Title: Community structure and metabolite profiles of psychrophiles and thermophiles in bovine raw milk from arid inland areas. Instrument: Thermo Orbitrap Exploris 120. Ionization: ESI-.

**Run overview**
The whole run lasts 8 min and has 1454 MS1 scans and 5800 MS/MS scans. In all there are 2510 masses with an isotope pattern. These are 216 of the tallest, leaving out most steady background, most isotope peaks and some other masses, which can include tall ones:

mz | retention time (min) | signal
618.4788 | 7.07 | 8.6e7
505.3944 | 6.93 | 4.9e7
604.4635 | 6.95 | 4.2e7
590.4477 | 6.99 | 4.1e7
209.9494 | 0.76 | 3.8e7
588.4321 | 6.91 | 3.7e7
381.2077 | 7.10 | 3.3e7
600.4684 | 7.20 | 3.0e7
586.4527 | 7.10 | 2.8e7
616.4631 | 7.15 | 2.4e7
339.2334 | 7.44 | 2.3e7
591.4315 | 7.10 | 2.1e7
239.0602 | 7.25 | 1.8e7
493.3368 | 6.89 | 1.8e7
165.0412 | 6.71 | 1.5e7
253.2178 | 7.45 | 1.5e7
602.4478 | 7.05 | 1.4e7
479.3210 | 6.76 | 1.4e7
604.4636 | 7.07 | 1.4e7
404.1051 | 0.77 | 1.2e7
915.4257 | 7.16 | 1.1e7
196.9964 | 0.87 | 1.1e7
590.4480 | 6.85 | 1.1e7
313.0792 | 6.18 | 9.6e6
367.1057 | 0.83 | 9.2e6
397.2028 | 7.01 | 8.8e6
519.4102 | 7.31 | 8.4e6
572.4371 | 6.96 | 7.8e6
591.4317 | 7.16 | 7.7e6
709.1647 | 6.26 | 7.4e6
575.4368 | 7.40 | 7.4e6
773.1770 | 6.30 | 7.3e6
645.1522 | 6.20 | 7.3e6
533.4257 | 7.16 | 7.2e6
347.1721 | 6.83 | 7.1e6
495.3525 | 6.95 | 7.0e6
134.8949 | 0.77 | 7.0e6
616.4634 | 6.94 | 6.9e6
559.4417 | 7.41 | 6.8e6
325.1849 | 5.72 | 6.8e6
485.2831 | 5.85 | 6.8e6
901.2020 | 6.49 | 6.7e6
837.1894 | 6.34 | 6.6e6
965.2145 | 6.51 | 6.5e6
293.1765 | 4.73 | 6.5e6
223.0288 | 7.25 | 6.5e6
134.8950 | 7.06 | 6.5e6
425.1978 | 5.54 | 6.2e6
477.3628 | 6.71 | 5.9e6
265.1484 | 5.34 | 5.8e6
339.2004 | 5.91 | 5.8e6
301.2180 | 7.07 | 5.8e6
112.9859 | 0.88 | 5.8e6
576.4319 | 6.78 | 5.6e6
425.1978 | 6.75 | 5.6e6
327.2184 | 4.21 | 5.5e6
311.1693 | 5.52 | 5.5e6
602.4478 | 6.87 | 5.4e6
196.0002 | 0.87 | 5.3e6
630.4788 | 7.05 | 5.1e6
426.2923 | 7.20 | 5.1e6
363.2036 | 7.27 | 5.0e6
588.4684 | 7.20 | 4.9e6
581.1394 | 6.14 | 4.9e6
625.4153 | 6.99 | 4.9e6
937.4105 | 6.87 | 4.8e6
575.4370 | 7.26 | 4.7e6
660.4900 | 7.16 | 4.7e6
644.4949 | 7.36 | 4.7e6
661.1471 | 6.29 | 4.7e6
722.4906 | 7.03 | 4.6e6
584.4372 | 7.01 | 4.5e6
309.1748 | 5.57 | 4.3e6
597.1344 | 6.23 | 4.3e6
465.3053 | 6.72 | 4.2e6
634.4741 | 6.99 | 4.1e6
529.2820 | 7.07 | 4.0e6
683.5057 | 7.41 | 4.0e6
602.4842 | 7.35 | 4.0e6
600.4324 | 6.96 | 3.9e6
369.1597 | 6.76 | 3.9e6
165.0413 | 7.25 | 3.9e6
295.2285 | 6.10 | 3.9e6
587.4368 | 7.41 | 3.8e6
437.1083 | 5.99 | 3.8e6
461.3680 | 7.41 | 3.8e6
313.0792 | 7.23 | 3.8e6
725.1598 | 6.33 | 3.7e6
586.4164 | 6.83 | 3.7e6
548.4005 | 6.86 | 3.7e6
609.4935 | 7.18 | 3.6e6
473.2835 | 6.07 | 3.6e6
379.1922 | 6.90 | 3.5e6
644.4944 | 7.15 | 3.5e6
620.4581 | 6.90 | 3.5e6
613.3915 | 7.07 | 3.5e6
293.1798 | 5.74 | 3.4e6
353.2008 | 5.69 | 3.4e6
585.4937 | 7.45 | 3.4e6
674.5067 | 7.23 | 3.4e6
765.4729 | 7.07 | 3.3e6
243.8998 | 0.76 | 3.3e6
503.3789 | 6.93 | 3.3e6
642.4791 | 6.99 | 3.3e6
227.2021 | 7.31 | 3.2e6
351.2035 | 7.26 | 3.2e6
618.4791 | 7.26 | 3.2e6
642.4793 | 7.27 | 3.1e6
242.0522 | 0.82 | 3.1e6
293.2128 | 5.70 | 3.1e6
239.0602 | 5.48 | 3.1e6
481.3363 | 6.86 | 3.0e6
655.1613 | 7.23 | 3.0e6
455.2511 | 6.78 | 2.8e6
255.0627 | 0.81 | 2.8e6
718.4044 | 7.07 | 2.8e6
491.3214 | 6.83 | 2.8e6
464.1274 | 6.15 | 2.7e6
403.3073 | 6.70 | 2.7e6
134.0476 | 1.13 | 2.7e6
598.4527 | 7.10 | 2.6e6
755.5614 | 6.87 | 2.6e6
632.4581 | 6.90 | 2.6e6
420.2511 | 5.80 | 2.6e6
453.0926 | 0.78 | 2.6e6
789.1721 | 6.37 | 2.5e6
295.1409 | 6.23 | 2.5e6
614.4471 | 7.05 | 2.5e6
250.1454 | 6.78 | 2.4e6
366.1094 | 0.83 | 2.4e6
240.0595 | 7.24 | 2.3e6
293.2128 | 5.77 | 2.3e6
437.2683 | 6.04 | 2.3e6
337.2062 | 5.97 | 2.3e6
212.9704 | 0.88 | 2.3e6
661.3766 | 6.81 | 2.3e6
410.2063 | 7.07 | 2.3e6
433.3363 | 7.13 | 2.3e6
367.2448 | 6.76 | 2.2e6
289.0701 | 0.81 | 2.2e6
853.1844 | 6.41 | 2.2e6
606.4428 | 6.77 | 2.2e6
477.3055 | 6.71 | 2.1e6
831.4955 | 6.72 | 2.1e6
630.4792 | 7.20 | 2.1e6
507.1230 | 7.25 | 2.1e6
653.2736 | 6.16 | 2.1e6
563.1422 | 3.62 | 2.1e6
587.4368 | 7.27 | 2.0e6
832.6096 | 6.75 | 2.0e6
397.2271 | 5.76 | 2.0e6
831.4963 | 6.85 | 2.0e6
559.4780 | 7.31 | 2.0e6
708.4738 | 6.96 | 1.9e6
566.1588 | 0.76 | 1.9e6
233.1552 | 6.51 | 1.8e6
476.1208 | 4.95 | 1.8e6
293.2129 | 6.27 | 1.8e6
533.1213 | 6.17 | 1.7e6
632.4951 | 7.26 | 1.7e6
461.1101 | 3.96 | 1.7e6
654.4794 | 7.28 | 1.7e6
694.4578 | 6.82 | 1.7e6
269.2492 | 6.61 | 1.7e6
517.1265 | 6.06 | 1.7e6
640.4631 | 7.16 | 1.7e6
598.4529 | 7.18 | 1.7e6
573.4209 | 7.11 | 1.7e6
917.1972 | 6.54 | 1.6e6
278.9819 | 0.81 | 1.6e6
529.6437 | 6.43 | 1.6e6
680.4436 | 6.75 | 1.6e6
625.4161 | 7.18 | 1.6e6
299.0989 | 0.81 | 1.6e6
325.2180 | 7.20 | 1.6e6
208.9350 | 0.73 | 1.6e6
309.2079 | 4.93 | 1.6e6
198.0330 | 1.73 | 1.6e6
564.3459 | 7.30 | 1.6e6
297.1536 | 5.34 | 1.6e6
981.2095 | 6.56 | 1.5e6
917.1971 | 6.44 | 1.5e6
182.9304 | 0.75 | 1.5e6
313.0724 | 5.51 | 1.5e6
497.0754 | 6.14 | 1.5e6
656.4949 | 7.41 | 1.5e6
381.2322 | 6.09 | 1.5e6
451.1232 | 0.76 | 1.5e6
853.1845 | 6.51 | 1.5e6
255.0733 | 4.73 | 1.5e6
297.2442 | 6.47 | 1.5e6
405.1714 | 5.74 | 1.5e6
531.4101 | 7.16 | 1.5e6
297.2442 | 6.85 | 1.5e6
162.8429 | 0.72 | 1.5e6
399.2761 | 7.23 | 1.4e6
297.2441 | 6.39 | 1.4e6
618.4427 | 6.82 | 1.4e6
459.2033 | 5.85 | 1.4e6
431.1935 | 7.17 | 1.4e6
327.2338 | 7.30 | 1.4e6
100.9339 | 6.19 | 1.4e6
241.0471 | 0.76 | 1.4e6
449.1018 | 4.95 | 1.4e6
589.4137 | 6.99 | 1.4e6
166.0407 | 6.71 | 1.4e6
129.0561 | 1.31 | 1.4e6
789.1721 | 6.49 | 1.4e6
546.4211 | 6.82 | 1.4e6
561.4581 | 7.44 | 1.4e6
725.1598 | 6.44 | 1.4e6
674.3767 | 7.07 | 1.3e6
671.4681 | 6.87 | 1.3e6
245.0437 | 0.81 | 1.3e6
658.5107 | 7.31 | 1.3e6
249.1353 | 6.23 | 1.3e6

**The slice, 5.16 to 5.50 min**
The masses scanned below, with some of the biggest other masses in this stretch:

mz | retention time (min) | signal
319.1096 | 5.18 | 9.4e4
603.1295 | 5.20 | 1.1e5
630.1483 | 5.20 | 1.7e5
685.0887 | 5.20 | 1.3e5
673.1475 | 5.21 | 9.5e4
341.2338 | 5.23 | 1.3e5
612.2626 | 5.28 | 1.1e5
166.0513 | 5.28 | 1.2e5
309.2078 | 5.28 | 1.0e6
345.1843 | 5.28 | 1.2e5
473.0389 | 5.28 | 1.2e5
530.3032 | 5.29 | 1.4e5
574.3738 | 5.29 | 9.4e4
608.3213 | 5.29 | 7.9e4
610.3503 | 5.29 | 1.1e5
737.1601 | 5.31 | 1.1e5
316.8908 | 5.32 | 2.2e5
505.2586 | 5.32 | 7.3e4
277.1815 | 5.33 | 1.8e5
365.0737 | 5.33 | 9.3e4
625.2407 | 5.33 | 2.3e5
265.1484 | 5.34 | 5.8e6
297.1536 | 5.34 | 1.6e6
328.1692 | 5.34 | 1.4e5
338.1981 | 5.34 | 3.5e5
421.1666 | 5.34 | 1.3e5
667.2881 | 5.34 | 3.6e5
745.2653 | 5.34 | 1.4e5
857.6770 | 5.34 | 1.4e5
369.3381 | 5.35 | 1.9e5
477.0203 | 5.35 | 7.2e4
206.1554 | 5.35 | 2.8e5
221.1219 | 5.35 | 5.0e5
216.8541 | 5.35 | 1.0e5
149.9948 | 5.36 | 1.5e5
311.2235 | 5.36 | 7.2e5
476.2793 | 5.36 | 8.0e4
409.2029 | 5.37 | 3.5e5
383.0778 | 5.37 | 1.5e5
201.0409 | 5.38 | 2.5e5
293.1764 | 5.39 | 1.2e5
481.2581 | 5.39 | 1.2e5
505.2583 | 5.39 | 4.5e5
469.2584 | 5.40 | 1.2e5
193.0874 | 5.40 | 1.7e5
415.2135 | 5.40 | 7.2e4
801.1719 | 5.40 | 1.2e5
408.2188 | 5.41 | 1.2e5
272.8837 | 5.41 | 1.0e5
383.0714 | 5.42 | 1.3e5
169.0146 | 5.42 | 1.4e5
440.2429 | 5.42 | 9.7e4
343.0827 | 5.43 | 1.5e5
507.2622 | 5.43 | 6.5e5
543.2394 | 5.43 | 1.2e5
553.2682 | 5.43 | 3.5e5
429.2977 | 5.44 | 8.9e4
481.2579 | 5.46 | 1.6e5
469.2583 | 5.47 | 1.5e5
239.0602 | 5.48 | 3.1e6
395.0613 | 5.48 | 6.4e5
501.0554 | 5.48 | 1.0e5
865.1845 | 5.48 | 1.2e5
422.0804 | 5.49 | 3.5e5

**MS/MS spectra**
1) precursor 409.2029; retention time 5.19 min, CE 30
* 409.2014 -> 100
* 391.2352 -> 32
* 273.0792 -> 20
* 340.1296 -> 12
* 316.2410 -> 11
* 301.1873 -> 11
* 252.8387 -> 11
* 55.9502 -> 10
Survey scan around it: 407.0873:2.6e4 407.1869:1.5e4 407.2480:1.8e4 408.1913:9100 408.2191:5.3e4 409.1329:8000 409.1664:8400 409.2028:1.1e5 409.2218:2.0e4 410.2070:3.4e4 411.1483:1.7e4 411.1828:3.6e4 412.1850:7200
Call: Best ion formula, uncertain: C25H29O5-. This scan alone may not settle the call.

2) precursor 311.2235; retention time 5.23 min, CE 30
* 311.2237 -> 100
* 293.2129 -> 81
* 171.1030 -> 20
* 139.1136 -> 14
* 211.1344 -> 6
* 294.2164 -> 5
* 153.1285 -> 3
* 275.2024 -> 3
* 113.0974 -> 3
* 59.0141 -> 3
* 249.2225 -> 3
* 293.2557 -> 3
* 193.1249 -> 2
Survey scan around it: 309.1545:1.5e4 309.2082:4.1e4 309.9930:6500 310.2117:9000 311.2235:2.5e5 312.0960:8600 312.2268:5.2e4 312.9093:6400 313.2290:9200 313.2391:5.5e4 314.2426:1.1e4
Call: A weak lead: FA 18:2;O2, C18H32O4, [M-H]-.
Peak assignments: 139.1136 C9H15O-; 153.1285 C10H17O-; 171.1030 C9H15O3-; 211.1344 C12H19O3-; 293.2129 C18H29O3- loss of H2O; 311.2237 C18H31O4- precursor

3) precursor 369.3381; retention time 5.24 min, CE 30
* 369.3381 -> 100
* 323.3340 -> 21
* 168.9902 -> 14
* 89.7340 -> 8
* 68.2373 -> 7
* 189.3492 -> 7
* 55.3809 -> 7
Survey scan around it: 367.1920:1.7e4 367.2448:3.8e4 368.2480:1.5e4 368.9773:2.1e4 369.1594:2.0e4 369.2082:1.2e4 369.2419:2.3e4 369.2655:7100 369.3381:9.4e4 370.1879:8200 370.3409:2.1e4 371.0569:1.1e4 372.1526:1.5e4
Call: Ion formula C23H45O3-; adduct and structure open. This scan alone may not settle the call.

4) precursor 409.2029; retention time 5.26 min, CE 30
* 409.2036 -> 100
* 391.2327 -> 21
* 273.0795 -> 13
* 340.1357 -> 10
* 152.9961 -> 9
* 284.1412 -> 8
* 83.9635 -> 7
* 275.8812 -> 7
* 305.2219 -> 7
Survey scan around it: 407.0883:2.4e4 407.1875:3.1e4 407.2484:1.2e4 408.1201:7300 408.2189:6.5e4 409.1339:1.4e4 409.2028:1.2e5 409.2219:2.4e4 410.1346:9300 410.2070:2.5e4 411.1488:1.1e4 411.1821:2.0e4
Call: Best ion formula, uncertain: C25H29O5-. This scan alone may not settle the call.

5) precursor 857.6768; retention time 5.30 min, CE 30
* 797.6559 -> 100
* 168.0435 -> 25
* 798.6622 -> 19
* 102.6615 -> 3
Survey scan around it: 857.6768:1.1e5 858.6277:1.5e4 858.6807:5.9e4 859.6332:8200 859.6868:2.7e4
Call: C48H94N2O8P-; most likely C47H93N2O6P as [M+HCOO]-. No structure assigned. Likely class: Sphingolipids.
Peak assignments: 168.0435 C4H11NO4P-; 797.6559 C46H90N2O6P- loss of C2H4O2

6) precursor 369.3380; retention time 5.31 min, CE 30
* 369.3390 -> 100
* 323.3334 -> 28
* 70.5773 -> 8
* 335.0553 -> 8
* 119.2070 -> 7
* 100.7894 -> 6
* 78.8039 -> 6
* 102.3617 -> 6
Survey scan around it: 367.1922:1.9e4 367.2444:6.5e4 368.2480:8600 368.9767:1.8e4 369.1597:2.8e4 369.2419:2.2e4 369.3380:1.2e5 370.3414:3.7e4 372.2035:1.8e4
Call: Ion formula C23H45O3-; adduct and structure open. This scan alone may not settle the call.

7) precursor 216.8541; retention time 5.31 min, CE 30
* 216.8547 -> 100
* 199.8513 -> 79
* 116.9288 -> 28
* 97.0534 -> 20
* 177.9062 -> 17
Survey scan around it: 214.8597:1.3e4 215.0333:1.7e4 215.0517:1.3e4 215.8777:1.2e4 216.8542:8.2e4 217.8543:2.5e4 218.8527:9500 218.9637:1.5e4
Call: Reads as inorganic or metal-containing ion.

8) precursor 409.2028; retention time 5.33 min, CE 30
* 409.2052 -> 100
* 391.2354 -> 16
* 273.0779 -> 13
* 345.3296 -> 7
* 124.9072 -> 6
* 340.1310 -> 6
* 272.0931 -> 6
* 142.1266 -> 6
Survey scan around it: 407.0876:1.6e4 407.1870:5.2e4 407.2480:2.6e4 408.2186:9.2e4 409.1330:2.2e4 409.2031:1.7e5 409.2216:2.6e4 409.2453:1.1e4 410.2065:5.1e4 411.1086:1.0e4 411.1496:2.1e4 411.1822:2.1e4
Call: Ion formula C25H29O5-; adduct and structure open. This scan alone may not settle the call.

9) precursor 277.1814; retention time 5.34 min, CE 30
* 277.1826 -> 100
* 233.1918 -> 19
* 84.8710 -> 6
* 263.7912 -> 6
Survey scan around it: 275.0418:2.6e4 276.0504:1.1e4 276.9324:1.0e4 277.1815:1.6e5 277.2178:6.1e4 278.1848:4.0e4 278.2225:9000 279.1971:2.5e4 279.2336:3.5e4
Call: C17H25O3-; most likely C17H26O3 as [M-H]-. No structure assigned.
Peak assignments: 233.1918 C16H25O- loss of CO2; 277.1826 C17H25O3- precursor
Candidates for C17H26O3 [M-H]-, with the chance of each: CC1(C)CCCC2(C)C1CCC1(C)OC(=O)C(=CO)C12, p=0.06; CC1CCC(C(C)C)C(C2(C(=O)O)CC=CC=C2O)C1, p=0.04; something else, p=0.90

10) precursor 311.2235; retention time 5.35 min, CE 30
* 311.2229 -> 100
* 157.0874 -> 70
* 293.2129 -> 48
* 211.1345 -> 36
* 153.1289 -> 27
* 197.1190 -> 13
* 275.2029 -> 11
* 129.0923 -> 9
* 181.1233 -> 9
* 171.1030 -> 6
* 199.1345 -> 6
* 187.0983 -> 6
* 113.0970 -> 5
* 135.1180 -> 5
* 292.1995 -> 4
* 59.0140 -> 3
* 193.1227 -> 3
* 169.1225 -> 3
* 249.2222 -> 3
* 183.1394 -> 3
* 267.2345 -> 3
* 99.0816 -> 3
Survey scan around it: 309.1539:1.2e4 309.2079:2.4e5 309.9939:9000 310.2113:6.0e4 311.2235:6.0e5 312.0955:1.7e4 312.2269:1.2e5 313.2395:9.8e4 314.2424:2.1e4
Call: Ion formula C18H31O4-; adduct and structure open. Likely class: Fatty Acyls.
Peak assignments: 59.0140 C2H3O2-; 113.0970 C7H13O-; 129.0923 C7H13O2-; 135.1180 C10H15-; 153.1289 C10H17O-; 157.0874 C8H13O3-; 171.1030 C9H15O3-; 181.1233 C11H17O2-; 183.1394 C11H19O2-; 187.0983 C9H15O4-; 197.1190 C11H17O3-; 199.1345 C11H19O3-; 211.1345 C12H19O3-; 249.2222 C17H29O- loss of CH2O3; 275.2029 C18H27O2- loss of 2 H2O; 293.2129 C18H29O3- loss of H2O; 311.2229 C18H31O4- precursor

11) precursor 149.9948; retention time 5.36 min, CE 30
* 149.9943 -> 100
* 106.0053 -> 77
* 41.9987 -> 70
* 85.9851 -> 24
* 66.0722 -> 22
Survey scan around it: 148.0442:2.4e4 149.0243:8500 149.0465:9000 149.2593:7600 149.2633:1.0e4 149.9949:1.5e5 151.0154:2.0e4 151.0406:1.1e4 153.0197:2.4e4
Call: C5N3O3-; most likely C5HN3O3 as [M-H]-. No structure assigned.

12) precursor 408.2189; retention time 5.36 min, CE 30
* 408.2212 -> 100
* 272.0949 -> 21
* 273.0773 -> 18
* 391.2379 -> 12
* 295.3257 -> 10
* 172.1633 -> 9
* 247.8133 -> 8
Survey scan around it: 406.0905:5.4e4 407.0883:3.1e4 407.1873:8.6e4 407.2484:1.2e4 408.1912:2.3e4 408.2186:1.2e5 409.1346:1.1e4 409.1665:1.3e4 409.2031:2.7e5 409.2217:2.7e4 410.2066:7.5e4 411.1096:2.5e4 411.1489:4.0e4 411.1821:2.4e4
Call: Best ion formula, uncertain: C25H30NO4-.

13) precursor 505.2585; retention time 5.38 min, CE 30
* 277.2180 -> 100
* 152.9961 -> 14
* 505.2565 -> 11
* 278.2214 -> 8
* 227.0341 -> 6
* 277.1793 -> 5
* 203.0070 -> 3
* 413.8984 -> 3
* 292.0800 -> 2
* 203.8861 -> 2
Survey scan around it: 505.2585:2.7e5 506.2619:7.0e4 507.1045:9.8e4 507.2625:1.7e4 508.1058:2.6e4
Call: [M-H]- of LPG 18:3, C24H43O9P (rule-based lipid annotation).
Peak assignments: 152.9961 C3H6O5P-; 227.0341 C6H12O7P-; 277.2180 C18H29O2-; 505.2565 C24H42O9P- precursor

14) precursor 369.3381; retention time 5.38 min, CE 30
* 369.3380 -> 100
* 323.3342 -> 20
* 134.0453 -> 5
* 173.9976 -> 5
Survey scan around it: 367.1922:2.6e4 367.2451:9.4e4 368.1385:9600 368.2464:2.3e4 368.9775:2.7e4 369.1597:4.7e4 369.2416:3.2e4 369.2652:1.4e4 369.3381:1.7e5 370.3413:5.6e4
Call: Ion formula C23H45O3-; adduct and structure open.

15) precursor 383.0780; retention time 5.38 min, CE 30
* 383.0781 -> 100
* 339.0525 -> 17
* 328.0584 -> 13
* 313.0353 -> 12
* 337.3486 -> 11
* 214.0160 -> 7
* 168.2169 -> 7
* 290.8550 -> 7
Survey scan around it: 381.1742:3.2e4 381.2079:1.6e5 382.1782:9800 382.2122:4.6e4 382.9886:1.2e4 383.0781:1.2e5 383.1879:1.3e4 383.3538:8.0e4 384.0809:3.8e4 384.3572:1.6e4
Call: Best ion formula, uncertain: C20H15O8-.

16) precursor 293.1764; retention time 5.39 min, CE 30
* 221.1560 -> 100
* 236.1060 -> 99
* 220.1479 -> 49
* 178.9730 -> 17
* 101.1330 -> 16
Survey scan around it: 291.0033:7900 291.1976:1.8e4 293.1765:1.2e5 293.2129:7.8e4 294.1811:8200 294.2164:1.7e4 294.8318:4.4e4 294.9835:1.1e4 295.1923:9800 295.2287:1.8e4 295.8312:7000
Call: Ion formula C17H25O4-; adduct and structure open. Likely class: Prenol lipids.
Peak assignments: 101.1330 C7H17-; 220.1479 C14H20O2-•; 221.1560 C14H21O2- loss of C3H4O2; 236.1060 C13H16O4-•

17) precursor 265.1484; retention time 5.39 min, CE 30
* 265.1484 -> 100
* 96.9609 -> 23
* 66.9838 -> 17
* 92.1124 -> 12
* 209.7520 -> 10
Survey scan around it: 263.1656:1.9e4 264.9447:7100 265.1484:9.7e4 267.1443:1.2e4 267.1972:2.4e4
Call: C12H25O4S-; most likely C12H26O4S as [M-H]-. No structure assigned.

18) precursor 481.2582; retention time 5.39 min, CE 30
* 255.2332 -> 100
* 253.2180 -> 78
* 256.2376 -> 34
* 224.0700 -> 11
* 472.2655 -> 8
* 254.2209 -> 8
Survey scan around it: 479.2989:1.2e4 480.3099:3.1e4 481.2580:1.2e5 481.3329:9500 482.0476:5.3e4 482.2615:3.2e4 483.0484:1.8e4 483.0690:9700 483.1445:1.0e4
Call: A weak lead: LPG 16:1, C22H43O9P, [M-H]-.
Peak assignments: 224.0700 C11H12O5-•; 253.2180 C16H29O2-; 255.2332 C16H31O2-

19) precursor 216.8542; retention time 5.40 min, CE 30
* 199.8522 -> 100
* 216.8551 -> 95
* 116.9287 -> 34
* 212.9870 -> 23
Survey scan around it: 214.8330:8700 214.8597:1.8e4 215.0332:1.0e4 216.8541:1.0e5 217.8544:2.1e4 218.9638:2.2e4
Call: Reads as inorganic or metal-containing ion. This scan alone may not settle the call.

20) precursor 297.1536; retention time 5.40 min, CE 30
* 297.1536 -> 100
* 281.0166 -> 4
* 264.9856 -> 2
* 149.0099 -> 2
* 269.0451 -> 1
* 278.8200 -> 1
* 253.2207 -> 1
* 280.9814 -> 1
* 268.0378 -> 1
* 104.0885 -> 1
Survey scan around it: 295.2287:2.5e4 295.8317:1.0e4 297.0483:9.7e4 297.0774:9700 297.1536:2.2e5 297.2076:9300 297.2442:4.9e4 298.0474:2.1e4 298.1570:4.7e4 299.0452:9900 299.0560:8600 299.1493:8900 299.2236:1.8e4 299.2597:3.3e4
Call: Best ion formula, uncertain: C16H25O3S-. This scan alone may not settle the call.

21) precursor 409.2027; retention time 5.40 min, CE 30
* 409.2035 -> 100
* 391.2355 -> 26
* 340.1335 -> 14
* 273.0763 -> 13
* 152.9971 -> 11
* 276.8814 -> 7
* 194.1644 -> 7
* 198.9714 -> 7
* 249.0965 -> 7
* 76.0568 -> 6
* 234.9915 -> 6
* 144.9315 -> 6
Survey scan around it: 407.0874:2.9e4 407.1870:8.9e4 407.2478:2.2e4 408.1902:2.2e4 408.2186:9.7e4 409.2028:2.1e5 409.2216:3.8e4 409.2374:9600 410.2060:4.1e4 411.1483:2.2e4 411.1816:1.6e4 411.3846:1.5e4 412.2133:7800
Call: Ion formula C25H29O5-; adduct and structure open. This scan alone may not settle the call.

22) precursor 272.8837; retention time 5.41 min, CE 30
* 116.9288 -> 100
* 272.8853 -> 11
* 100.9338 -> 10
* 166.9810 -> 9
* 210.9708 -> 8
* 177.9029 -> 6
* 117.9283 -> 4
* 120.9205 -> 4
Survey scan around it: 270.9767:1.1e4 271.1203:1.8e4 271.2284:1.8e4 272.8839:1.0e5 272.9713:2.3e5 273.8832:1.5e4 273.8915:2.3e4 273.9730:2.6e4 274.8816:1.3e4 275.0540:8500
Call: Reads as inorganic or metal-containing ion. The spectrum may be mixed.

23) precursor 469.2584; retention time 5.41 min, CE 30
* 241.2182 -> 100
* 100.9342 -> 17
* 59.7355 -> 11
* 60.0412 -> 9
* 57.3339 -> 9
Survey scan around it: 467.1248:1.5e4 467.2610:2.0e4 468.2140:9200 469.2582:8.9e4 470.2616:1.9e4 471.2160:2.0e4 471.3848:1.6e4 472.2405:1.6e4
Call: Probably LPG 15:0, C21H43O9P, as [M-H]-.
Peak assignments: 241.2182 C15H29O2-

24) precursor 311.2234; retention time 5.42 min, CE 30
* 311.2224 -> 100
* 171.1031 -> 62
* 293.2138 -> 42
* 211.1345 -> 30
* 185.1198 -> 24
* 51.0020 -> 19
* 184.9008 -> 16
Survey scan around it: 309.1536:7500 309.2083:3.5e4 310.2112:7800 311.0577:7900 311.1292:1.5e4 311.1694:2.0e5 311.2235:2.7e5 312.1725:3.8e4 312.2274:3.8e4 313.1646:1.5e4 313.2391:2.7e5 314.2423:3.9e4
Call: C18H31O4-; most likely C18H32O4 as [M-H]-. No structure assigned.
Peak assignments: 171.1031 C9H15O3-; 211.1345 C12H19O3-; 293.2138 C18H29O3- loss of H2O; 311.2224 C18H31O4- precursor

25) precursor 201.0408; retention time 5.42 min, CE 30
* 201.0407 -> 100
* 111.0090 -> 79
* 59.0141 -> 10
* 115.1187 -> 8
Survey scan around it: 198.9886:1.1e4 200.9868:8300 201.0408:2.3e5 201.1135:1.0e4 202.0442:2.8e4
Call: Best ion formula, uncertain: C8H9O6-.
Peak assignments: 59.0141 C2H3O2-; 111.0090 C5H3O3- loss of C3H6O3; 201.0407 C8H9O6- precursor
Candidates for C8H10O6 [M-H]-, with the chance of each: 2-[2-(2-ethoxy-2-oxoethyl)-3-oxooxiran-2-yl]acetic acid, CCOC(=O)CC1(CC(=O)O)OC1=O, p=0.18; 2-(1,2-dihydroxypropyl)-1,3-dioxepine-4,7-dione, CC(O)C(O)C1OC(=O)C=CC(=O)O1, p=0.10; something else, p=0.72

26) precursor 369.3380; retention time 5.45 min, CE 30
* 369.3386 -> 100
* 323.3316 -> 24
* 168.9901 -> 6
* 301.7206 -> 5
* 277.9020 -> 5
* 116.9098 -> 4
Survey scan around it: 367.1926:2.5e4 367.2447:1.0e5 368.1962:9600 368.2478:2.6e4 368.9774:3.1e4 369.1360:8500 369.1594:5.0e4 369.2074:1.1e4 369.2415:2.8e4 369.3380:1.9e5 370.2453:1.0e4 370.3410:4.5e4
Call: Ion formula C23H45O3-; adduct and structure open.

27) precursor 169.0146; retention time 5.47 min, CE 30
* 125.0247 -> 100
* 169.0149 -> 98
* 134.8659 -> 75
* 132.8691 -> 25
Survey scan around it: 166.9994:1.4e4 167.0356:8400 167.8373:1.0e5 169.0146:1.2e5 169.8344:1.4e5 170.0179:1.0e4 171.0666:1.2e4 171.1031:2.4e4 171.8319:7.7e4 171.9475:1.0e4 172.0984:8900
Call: Tentatively Gallic acid, O=C(O)c1cc(O)c(O)c(O)c1 (C7H6O5, [M-H]-).
Peak assignments: 125.0247 C6H5O3- loss of CO2; 169.0149 C7H5O5- precursor
Candidates for C7H6O5 [M-H]-, with the chance of each: Gallic acid, O=C(O)c1cc(O)c(O)c(O)c1, p=0.52; Phloroglucinol carboxylic acid, O=C(O)c1c(O)cc(O)cc1O, p=0.08; something else, p=0.40

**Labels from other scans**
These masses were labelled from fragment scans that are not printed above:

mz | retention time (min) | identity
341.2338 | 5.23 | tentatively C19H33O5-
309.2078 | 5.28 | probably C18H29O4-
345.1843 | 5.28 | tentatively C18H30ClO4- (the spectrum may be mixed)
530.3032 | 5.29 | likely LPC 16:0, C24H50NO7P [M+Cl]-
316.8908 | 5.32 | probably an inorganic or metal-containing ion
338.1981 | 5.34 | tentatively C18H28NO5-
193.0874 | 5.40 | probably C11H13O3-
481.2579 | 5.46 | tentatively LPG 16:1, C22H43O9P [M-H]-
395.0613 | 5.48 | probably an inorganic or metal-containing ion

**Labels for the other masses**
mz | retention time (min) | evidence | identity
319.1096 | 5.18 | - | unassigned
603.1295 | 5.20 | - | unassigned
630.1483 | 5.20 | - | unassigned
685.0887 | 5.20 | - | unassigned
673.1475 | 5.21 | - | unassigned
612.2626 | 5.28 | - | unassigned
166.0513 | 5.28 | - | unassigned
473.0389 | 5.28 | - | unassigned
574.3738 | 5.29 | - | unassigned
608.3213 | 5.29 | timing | probably [M+CF3COO]- of the molecule that gives 530.3032 (likely LPC 16:0)
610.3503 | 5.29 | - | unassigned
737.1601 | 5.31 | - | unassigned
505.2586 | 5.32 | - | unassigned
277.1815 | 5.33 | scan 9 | probably C17H26O3 [M-H]-
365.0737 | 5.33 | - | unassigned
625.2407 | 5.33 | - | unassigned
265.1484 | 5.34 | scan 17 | probably C12H26O4S [M-H]-
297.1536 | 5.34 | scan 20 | tentatively C16H25O3S-
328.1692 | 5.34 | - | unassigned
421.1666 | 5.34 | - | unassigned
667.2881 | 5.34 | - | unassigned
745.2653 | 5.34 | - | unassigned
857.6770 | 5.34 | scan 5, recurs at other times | probably C47H93N2O6P [M+HCOO]- (perhaps background, or a peak's tail)
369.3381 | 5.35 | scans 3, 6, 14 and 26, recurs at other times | probably C23H45O3- (perhaps background, or a peak's tail)
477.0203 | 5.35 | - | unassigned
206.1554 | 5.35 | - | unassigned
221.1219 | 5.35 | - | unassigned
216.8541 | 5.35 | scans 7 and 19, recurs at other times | probably an inorganic or metal-containing ion (perhaps background, or a peak's tail)
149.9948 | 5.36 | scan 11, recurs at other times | probably C5HN3O3 [M-H]- (perhaps background, or a peak's tail)
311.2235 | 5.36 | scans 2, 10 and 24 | tentatively FA 18:2;O2, C18H32O4 [M-H]-
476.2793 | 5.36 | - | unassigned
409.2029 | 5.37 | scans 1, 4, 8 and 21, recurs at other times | tentatively C25H29O5- (perhaps background, or a peak's tail)
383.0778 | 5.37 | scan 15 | tentatively C20H15O8-
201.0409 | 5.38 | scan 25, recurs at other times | tentatively C8H9O6- (perhaps background, or a peak's tail)
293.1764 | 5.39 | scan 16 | C17H25O4-
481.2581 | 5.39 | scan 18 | tentatively LPG 16:1, C22H43O9P [M-H]-
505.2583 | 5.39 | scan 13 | LPG 18:3, C24H43O9P [M-H]-
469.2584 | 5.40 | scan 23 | likely LPG 15:0, C21H43O9P [M-H]-
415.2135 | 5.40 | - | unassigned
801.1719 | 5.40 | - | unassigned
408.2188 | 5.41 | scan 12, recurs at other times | tentatively C25H30NO4- (perhaps background, or a peak's tail)
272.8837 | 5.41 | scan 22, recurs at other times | probably an inorganic or metal-containing ion (perhaps background, or a peak's tail)
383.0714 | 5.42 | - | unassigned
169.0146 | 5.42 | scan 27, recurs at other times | tentatively Gallic acid, C7H6O5 [M-H]- (perhaps background, or a peak's tail)
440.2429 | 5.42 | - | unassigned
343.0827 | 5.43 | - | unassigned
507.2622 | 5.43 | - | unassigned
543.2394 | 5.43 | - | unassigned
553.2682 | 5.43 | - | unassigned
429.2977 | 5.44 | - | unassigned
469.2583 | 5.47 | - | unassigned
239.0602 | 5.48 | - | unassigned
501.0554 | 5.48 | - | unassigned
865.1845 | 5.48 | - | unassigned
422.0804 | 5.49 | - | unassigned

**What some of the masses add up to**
- At 5.29 min, 2 masses probably come from one molecule, likely LPC 16:0 (C24H50NO7P): 530.3032 [M+Cl]- and 608.3213 [M+CF3COO]-.